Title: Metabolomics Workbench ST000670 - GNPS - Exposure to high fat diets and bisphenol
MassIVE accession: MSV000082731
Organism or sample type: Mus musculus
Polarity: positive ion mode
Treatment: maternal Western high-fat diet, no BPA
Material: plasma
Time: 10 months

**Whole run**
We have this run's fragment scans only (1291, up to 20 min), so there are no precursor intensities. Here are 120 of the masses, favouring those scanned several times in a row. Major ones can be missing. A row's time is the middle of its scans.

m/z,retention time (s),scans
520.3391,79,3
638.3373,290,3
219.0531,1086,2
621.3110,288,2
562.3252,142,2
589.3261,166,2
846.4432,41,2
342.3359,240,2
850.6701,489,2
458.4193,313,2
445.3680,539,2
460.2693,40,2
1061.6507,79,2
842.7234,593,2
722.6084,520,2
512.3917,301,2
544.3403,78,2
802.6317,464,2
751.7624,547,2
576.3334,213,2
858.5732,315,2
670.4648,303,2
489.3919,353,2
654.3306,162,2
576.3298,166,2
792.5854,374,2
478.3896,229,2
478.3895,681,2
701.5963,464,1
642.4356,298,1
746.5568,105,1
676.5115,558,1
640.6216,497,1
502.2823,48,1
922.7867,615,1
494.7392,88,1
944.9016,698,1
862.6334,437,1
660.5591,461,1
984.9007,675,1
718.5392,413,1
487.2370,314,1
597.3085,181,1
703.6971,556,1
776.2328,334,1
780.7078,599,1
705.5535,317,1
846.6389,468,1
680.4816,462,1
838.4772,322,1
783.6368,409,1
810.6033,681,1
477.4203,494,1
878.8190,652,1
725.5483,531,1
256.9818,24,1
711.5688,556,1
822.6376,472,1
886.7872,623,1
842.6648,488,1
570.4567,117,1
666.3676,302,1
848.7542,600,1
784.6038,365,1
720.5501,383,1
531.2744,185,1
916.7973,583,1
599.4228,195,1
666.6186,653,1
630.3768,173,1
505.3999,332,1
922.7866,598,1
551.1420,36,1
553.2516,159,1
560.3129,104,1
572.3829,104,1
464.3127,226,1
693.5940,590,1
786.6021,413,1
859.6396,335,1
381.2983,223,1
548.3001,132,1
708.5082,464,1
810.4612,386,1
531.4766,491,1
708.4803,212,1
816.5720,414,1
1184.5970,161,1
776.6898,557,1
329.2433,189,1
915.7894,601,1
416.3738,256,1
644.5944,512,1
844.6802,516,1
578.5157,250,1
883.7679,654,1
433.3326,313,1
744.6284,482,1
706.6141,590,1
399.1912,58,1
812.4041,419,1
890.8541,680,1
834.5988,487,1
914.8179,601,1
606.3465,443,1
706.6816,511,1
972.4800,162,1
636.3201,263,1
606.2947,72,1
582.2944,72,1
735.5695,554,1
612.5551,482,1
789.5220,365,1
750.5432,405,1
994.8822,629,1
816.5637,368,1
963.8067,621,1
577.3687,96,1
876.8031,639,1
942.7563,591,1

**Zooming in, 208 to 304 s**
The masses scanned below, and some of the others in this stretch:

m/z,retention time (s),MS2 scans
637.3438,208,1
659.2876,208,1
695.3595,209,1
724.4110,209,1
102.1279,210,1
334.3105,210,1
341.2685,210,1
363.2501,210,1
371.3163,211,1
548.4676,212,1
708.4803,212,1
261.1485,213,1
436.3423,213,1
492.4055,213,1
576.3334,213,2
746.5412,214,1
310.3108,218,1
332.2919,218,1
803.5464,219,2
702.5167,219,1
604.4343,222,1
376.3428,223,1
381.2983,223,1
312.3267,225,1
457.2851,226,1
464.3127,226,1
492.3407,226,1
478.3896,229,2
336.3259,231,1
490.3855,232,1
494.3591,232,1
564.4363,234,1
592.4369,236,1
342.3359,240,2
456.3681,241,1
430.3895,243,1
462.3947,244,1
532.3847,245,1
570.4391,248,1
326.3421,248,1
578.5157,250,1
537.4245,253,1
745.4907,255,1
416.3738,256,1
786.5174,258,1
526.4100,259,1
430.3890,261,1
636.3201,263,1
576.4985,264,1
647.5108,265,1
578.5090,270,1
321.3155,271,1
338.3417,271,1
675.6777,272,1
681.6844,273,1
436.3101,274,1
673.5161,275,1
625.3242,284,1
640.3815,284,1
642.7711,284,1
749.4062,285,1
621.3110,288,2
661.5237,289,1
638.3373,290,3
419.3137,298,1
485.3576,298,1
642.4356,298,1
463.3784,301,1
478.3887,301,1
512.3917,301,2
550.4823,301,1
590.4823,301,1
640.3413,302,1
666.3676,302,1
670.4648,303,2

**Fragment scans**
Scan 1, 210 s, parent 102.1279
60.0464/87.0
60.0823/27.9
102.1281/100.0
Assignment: Ion formula C6H16N+; adduct and structure open.

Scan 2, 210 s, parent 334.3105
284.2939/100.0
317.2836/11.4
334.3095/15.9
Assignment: Best ion formula, uncertain: C22H40NO+.
Assigned peaks:
334.3095 C22H40NO+ precursor
317.2836 C22H37O+ loss of NH3
284.2939 C18H38NO+ loss of C4H2

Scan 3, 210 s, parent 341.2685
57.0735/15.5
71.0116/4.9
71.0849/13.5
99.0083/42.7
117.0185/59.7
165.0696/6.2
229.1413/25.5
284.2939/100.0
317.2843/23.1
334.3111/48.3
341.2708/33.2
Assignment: Likely formula C20H36O4 ([M+H]+, ion C20H37O4+).

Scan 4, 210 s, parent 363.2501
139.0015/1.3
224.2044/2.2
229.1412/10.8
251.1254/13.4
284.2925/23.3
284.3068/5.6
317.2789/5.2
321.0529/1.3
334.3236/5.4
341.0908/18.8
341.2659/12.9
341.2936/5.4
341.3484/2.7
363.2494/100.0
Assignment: Appears at about the same time as scan 3, and the two masses fit one molecule, C20H36O4, as [M+H]+ there and [M+Na]+ here. So this ion is probably C20H36NaO4+.

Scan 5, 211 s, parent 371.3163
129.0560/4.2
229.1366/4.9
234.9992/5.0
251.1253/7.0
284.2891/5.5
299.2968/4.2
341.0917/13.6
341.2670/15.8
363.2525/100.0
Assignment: Ion formula C22H43O4+; adduct and structure open. This scan alone may not settle the call. Much of the strong signal is not assigned to this ion.

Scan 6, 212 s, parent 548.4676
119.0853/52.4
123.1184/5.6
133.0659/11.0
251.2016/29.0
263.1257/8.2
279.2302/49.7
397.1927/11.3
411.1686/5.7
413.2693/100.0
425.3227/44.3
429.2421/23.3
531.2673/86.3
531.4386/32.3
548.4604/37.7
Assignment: Mass differences fit NH3 to 531.4386. Low-mass fragments fit 119.0853 C9H11+. No confident formula. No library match.

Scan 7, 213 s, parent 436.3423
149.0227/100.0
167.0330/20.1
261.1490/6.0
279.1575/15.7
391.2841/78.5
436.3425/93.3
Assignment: Likely formula C26H42O4 ([M+NH4]+, ion C26H46NO4+). Likely class: Benzene and substituted derivatives.
Assigned peaks:
436.3425 C26H46NO4+ precursor
391.2841 C24H39O4+ loss of C2H7N
167.0330 C8H7O4+
149.0227 C8H5O3+

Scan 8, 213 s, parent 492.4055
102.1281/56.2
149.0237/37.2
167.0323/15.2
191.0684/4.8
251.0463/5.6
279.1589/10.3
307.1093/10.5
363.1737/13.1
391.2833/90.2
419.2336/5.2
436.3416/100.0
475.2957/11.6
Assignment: Best ion formula, uncertain: C30H54NO4+.
Assigned peaks:
436.3416 C26H46NO4+ loss of C4H8
391.2833 C24H39O4+ loss of C6H15N
279.1589 C16H23O4+
149.0237 C8H5O3+
102.1281 C6H16N+

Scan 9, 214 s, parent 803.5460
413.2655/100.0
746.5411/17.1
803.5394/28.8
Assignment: Best ion formula, uncertain: C48H76NaO8+. Likely class: Steroids and steroid derivatives.
Assigned peaks:
803.5394 C48H76NaO8+ precursor
413.2655 C24H38NaO4+

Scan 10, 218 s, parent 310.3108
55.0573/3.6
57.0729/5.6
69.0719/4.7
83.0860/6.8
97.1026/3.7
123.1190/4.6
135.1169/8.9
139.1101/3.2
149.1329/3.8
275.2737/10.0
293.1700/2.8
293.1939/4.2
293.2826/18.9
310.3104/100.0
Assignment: Likely the lipid FA 20:1 amide (C20H39NO, [M+H]+).
Assigned peaks:
310.3104 C20H40NO+ precursor
293.2826 C20H37O+ loss of NH3
275.2737 C20H35+ loss of H2O + NH3
149.1329 C11H17+
135.1169 C10H15+
83.0860 C6H11+

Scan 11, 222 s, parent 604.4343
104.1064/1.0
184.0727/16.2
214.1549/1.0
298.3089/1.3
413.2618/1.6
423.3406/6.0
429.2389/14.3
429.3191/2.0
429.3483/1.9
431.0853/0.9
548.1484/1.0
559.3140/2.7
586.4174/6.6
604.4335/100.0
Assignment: Lipid: LPC 24:2 (C32H62NO7P, [M+H]+). Double-bond position and branching are not determined.
Assigned peaks:
604.4335 C32H63NO7P+ precursor
429.3483 C25H50O3P+ loss of C7H13NO4
298.3089 C19H40NO+
184.0727 C5H15NO4P+
104.1064 C5H14NO+

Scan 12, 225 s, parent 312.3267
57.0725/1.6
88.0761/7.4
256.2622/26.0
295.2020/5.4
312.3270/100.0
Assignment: Likely formula C20H41NO ([M+H]+, ion C20H42NO+).
Assigned peaks:
312.3270 C20H42NO+ precursor
256.2622 C16H34NO+ loss of C4H8
88.0761 C4H10NO+
Structure candidates for C20H41NO [M+H]+, most likely first:
Palmitamide, N-isobutyl-, CCCCCCCCCCCCCCCC(=O)NCC(C)C: 14%
none of these: 86%

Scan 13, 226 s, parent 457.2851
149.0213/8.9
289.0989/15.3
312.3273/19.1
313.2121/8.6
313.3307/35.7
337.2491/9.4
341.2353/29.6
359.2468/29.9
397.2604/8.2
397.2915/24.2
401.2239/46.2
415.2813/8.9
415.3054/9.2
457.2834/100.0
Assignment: Mass differences fit C4H8 to 401.2239. No confident formula. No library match.

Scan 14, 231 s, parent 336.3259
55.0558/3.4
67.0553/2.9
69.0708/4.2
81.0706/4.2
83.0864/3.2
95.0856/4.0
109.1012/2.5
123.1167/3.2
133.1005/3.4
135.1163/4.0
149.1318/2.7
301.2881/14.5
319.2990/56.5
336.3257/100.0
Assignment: Best ion formula, uncertain: C22H42NO+.
Assigned peaks:
336.3257 C22H42NO+ precursor
319.2990 C22H39O+ loss of NH3
301.2881 C22H37+ loss of H2O + NH3
149.1318 C11H17+ loss of C11H25NO
135.1163 C10H15+
133.1005 C10H13+
123.1167 C9H15+
109.1012 C8H13+
95.0856 C7H11+
83.0864 C6H11+
81.0706 C6H9+
69.0708 C5H9+

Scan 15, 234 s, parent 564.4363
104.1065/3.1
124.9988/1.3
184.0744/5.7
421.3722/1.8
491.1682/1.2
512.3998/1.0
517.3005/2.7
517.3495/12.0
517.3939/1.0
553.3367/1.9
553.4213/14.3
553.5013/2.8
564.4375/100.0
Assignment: Best ion formula, uncertain: C30H63NO6P+. This scan alone may not settle the call.

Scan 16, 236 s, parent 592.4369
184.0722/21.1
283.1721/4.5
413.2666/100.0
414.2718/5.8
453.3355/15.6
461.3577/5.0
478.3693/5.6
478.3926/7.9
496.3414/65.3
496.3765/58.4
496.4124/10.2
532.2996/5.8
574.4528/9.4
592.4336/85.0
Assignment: A weak lead: PC O-23:1, C31H62NO7P, [M+H]+. This scan alone may not settle the call.
Assigned peaks:
592.4336 C31H63NO7P+ precursor
496.4124 C26H59NO5P+ loss of C5H4O2
496.3765 C25H55NO6P+ loss of C6H8O
496.3414 C24H51NO7P+ loss of C7H12
453.3355 C23H50O6P+ loss of C8H13NO
413.2666 C19H42O7P+ loss of C12H21N

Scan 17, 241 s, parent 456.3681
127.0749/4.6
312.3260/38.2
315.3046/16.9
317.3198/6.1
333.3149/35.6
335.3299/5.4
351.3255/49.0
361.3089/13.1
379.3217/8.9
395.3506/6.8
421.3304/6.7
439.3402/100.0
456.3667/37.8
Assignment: Ion formula C26H50NO5+; adduct and structure open.
Assigned peaks:
456.3667 C26H50NO5+ precursor
439.3402 C26H47O5+ loss of NH3
421.3304 C26H45O4+ loss of H2O + NH3
395.3506 C25H47O3+ loss of CH3NO2
379.3217 C24H43O3+ loss of C2H7NO2
361.3089 C24H41O2+
351.3255 C23H43O2+ loss of C3H7NO3
335.3299 C23H43O+ loss of C3H7NO4
333.3149 C23H41O+ loss of C3H9NO4
317.3198 C23H41+ loss of C3H9NO5
315.3046 C23H39+
312.3260 C20H42NO+ loss of C6H8O4
127.0749 C7H11O2+

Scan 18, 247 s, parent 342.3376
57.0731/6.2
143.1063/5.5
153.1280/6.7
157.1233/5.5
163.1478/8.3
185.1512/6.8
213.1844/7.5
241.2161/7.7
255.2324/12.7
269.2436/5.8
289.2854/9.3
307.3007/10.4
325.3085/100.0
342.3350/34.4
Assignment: Ion formula C21H44NO2+; adduct and structure open.
Assigned peaks:
342.3350 C21H44NO2+ precursor
325.3085 C21H41O2+ loss of NH3
307.3007 C21H39O+ loss of H2O + NH3
255.2324 C16H31O2+ loss of C5H13N
241.2161 C15H29O2+ loss of C6H15N
213.1844 C13H25O2+ loss of C8H19N
163.1478 C12H19+
157.1233 C9H17O2+ loss of C12H27N
153.1280 C10H17O+
143.1063 C8H15O2+ loss of C13H29N
Structure candidates for C21H40O2 [M+NH4]+, most likely first:
10-[(1R,2S)-2-octylcyclopropyl]decanoic acid, CCCCCCCCC1CC1CCCCCCCCCC(=O)O: 10%
none of these: 90%

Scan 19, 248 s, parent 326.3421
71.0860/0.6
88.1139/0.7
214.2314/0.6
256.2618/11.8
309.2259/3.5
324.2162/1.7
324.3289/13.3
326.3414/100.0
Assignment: Best ion formula, uncertain: C21H44NO+. This scan alone may not settle the call.

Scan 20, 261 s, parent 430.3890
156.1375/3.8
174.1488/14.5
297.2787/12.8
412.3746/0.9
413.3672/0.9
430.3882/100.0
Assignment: Ion formula C25H52NO4+; adduct and structure open.
Assigned peaks:
430.3882 C25H52NO4+ precursor
297.2787 C19H37O2+ loss of C6H15NO2
174.1488 C9H20NO2+
156.1375 C9H18NO+

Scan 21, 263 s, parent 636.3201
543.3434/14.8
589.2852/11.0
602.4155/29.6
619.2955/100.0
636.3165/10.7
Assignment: Mass differences fit NH3 to 619.2955. No confident formula. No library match.

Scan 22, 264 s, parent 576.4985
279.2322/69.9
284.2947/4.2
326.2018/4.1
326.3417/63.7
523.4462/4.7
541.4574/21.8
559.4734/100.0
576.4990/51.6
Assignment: Ion formula C36H66NO4+; adduct and structure open.
Assigned peaks:
576.4990 C36H66NO4+ precursor
559.4734 C36H63O4+ loss of NH3
326.3417 C21H44NO+
284.2947 C18H38NO+
279.2322 C18H31O2+

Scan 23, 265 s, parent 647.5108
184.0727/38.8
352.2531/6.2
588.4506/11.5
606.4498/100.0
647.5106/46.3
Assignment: Ion formula C35H72N2O6P+; adduct and structure open. This scan alone may not settle the call. Much of the strong signal is not assigned to this ion.

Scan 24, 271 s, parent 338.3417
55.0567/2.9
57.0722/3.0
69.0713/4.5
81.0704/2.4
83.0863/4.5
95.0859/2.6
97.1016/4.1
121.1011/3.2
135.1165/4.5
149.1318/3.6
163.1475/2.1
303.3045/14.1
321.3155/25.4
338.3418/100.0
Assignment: [M+H]+ of FA 22:1 amide, C22H43NO; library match, given at the level the spectrum supports.
Assigned peaks:
338.3418 C22H44NO+ precursor
321.3155 C22H41O+ loss of NH3
303.3045 C22H39+ loss of H2O + NH3
163.1475 C12H19+
149.1318 C11H17+
135.1165 C10H15+
121.1011 C9H13+
97.1016 C7H13+
95.0859 C7H11+
83.0863 C6H11+
81.0704 C6H9+

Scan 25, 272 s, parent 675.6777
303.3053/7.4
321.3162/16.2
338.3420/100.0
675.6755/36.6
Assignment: Elutes with scan 24, and together they fit one molecule, C22H43NO, as [M+H]+ there and [2M+H]+ here. So this ion is probably C44H87N2O2+.
Assigned peaks:
675.6755 C44H87N2O2+ precursor
338.3420 C22H44NO+
321.3162 C22H41O+
303.3053 C22H39+

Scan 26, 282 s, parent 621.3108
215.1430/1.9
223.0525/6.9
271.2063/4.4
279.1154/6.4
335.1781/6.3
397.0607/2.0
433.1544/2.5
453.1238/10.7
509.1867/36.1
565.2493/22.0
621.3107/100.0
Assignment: Likely formula C33H50O7P2 ([M+H]+, ion C33H51O7P2+).
Assigned peaks:
621.3107 C33H51O7P2+ precursor
565.2493 C29H43O7P2+ loss of C4H8
509.1867 C25H35O7P2+ loss of C8H16
453.1238 C21H27O7P2+ loss of C12H24
433.1544 C19H31O7P2+ loss of C14H20
397.0607 C17H19O7P2+
271.2063 C19H27O+
223.0525 C11H12O3P+
215.1430 C15H19O+

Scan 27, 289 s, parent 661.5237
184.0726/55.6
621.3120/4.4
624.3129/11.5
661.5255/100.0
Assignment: Likely formula C36H73N2O6P ([M+H]+, ion C36H74N2O6P+). Likely class: Sphingolipids.
Assigned peaks:
661.5255 C36H74N2O6P+ precursor
184.0726 C5H15NO4P+

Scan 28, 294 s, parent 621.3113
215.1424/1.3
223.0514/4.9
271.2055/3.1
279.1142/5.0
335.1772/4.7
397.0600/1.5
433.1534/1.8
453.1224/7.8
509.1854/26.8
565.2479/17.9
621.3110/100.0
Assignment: Likely formula C33H50O7P2 ([M+H]+, ion C33H51O7P2+).
Assigned peaks:
621.3110 C33H51O7P2+ precursor
565.2479 C29H43O7P2+ loss of C4H8
509.1854 C25H35O7P2+ loss of C8H16
453.1224 C21H27O7P2+ loss of C12H24
433.1534 C19H31O7P2+ loss of C14H20
397.0600 C17H19O7P2+
335.1772 C19H28O3P+
279.1142 C15H20O3P+
271.2055 C19H27O+
223.0514 C11H12O3P+
215.1424 C15H19O+

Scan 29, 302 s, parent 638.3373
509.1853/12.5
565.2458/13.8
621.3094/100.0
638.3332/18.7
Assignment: This mass peaks at the same time as that of scan 26, and together they fit one molecule, C33H50O7P2, as [M+H]+ there and [M+NH4]+ here. That would make the ion C33H54NO7P2+.
Assigned peaks:
638.3332 C33H54NO7P2+ precursor
621.3094 C33H51O7P2+ loss of NH3
565.2458 C29H43O7P2+ loss of C4H11N
509.1853 C25H35O7P2+ loss of C8H19N
Structure candidates for C33H50O7P2 [M+NH4]+, most likely first:
CC(C)(C)c1ccc(OP2OCC3(CO2)COP(=O)(Oc2ccc(C(C)(C)C)cc2C(C)(C)C)OC3)c(C(C)(C)C)c1: 39%
none of these: 61%

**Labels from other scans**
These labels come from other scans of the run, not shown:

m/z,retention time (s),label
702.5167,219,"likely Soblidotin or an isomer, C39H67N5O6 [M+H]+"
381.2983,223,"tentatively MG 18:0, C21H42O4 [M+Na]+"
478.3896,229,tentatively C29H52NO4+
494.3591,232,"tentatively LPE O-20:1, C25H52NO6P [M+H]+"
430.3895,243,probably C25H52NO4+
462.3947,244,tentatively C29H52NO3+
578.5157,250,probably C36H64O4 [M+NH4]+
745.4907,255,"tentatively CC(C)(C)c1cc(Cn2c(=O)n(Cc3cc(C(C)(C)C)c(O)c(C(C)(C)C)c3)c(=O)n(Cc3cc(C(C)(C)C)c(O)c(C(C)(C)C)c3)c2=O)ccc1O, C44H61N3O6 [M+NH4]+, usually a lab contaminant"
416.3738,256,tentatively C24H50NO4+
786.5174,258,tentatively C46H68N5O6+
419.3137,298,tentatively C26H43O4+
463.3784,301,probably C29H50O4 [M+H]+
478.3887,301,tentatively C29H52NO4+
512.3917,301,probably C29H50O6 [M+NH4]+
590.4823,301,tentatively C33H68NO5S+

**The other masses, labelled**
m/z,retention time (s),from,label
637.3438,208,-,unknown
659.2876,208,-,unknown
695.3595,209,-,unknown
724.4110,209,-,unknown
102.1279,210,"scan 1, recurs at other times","probably C6H16N+ (perhaps background, or a peak's tail)"
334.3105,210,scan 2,tentatively C22H40NO+
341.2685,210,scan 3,probably C20H36O4 [M+H]+
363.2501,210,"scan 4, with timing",probably [M+Na]+ of the molecule that gives 341.2685 (C20H36O4)
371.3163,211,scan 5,probably C22H43O4+ (the spectrum may be mixed)
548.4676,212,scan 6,unknown
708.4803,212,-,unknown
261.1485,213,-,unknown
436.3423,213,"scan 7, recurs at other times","probably C26H42O4 [M+NH4]+ (perhaps background, or a peak's tail)"
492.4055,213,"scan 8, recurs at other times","tentatively C30H54NO4+ (perhaps background, or a peak's tail)"
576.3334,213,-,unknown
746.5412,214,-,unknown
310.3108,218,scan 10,"likely FA 20:1 amide, C20H39NO [M+H]+"
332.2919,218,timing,probably [M+Na]+ of the molecule that gives 310.3108 (likely FA 20:1 amide)
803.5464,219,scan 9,tentatively C48H76NaO8+
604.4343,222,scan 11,"LPC 24:2, C32H62NO7P [M+H]+"
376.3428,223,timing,probably [M+NH4]+ of the molecule that gives 381.2983 (tentatively MG 18:0)
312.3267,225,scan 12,probably C20H41NO [M+H]+
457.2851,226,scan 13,unknown
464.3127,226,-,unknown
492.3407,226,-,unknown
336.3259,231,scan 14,tentatively C22H42NO+
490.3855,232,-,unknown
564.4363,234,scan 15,tentatively C30H63NO6P+
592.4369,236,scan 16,"tentatively PC O-23:1, C31H62NO7P [M+H]+"
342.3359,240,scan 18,C21H44NO2+
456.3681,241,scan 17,C26H50NO5+
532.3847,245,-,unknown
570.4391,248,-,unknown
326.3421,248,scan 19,tentatively C21H44NO+
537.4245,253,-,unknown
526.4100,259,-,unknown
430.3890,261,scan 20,C25H52NO4+
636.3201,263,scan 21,unknown
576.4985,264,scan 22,C36H66NO4+
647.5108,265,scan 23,probably C35H72N2O6P+ (the spectrum may be mixed)
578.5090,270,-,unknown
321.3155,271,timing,"probably [M+H-NH3]+ of the molecule that gives 338.3417 (putatively FA 22:1 amide), usually a lab contaminant"
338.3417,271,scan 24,"putatively FA 22:1 amide, C22H43NO [M+H]+, usually a lab contaminant"
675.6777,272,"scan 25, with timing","probably [2M+H]+ of the molecule that gives 338.3417 (putatively FA 22:1 amide), usually a lab contaminant"
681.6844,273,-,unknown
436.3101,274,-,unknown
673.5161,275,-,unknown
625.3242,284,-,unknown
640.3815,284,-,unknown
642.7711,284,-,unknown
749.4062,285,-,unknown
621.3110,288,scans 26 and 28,probably C33H50O7P2 [M+H]+
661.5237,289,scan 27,probably C36H73N2O6P [M+H]+
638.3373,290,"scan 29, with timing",probably [M+NH4]+ of the molecule that gives 621.3110 (C33H50O7P2)
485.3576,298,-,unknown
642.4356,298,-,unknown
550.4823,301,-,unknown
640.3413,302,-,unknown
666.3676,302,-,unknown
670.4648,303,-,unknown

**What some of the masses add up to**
- At 210 s, 2 masses probably come from one molecule, C20H36O4: 341.2685 [M+H]+ and 363.2501 [M+Na]+.
- At 218 s, 2 masses probably come from one molecule, likely FA 20:1 amide (C20H39NO): 310.3108 [M+H]+ and 332.2919 [M+Na]+.
- At 223 s, 2 masses probably come from one molecule, tentatively MG 18:0 (C21H42O4): 381.2983 [M+Na]+ and 376.3428 [M+NH4]+.
- At 271 s, 3 masses probably come from one molecule, putatively FA 22:1 amide (C22H43NO), usually a lab contaminant: 338.3417 [M+H]+, 675.6777 [2M+H]+ and 321.3155 [M+H-NH3]+.
- At 288 s, 2 masses probably come from one molecule, C33H50O7P2: 621.3110 [M+H]+ and 638.3373 [M+NH4]+.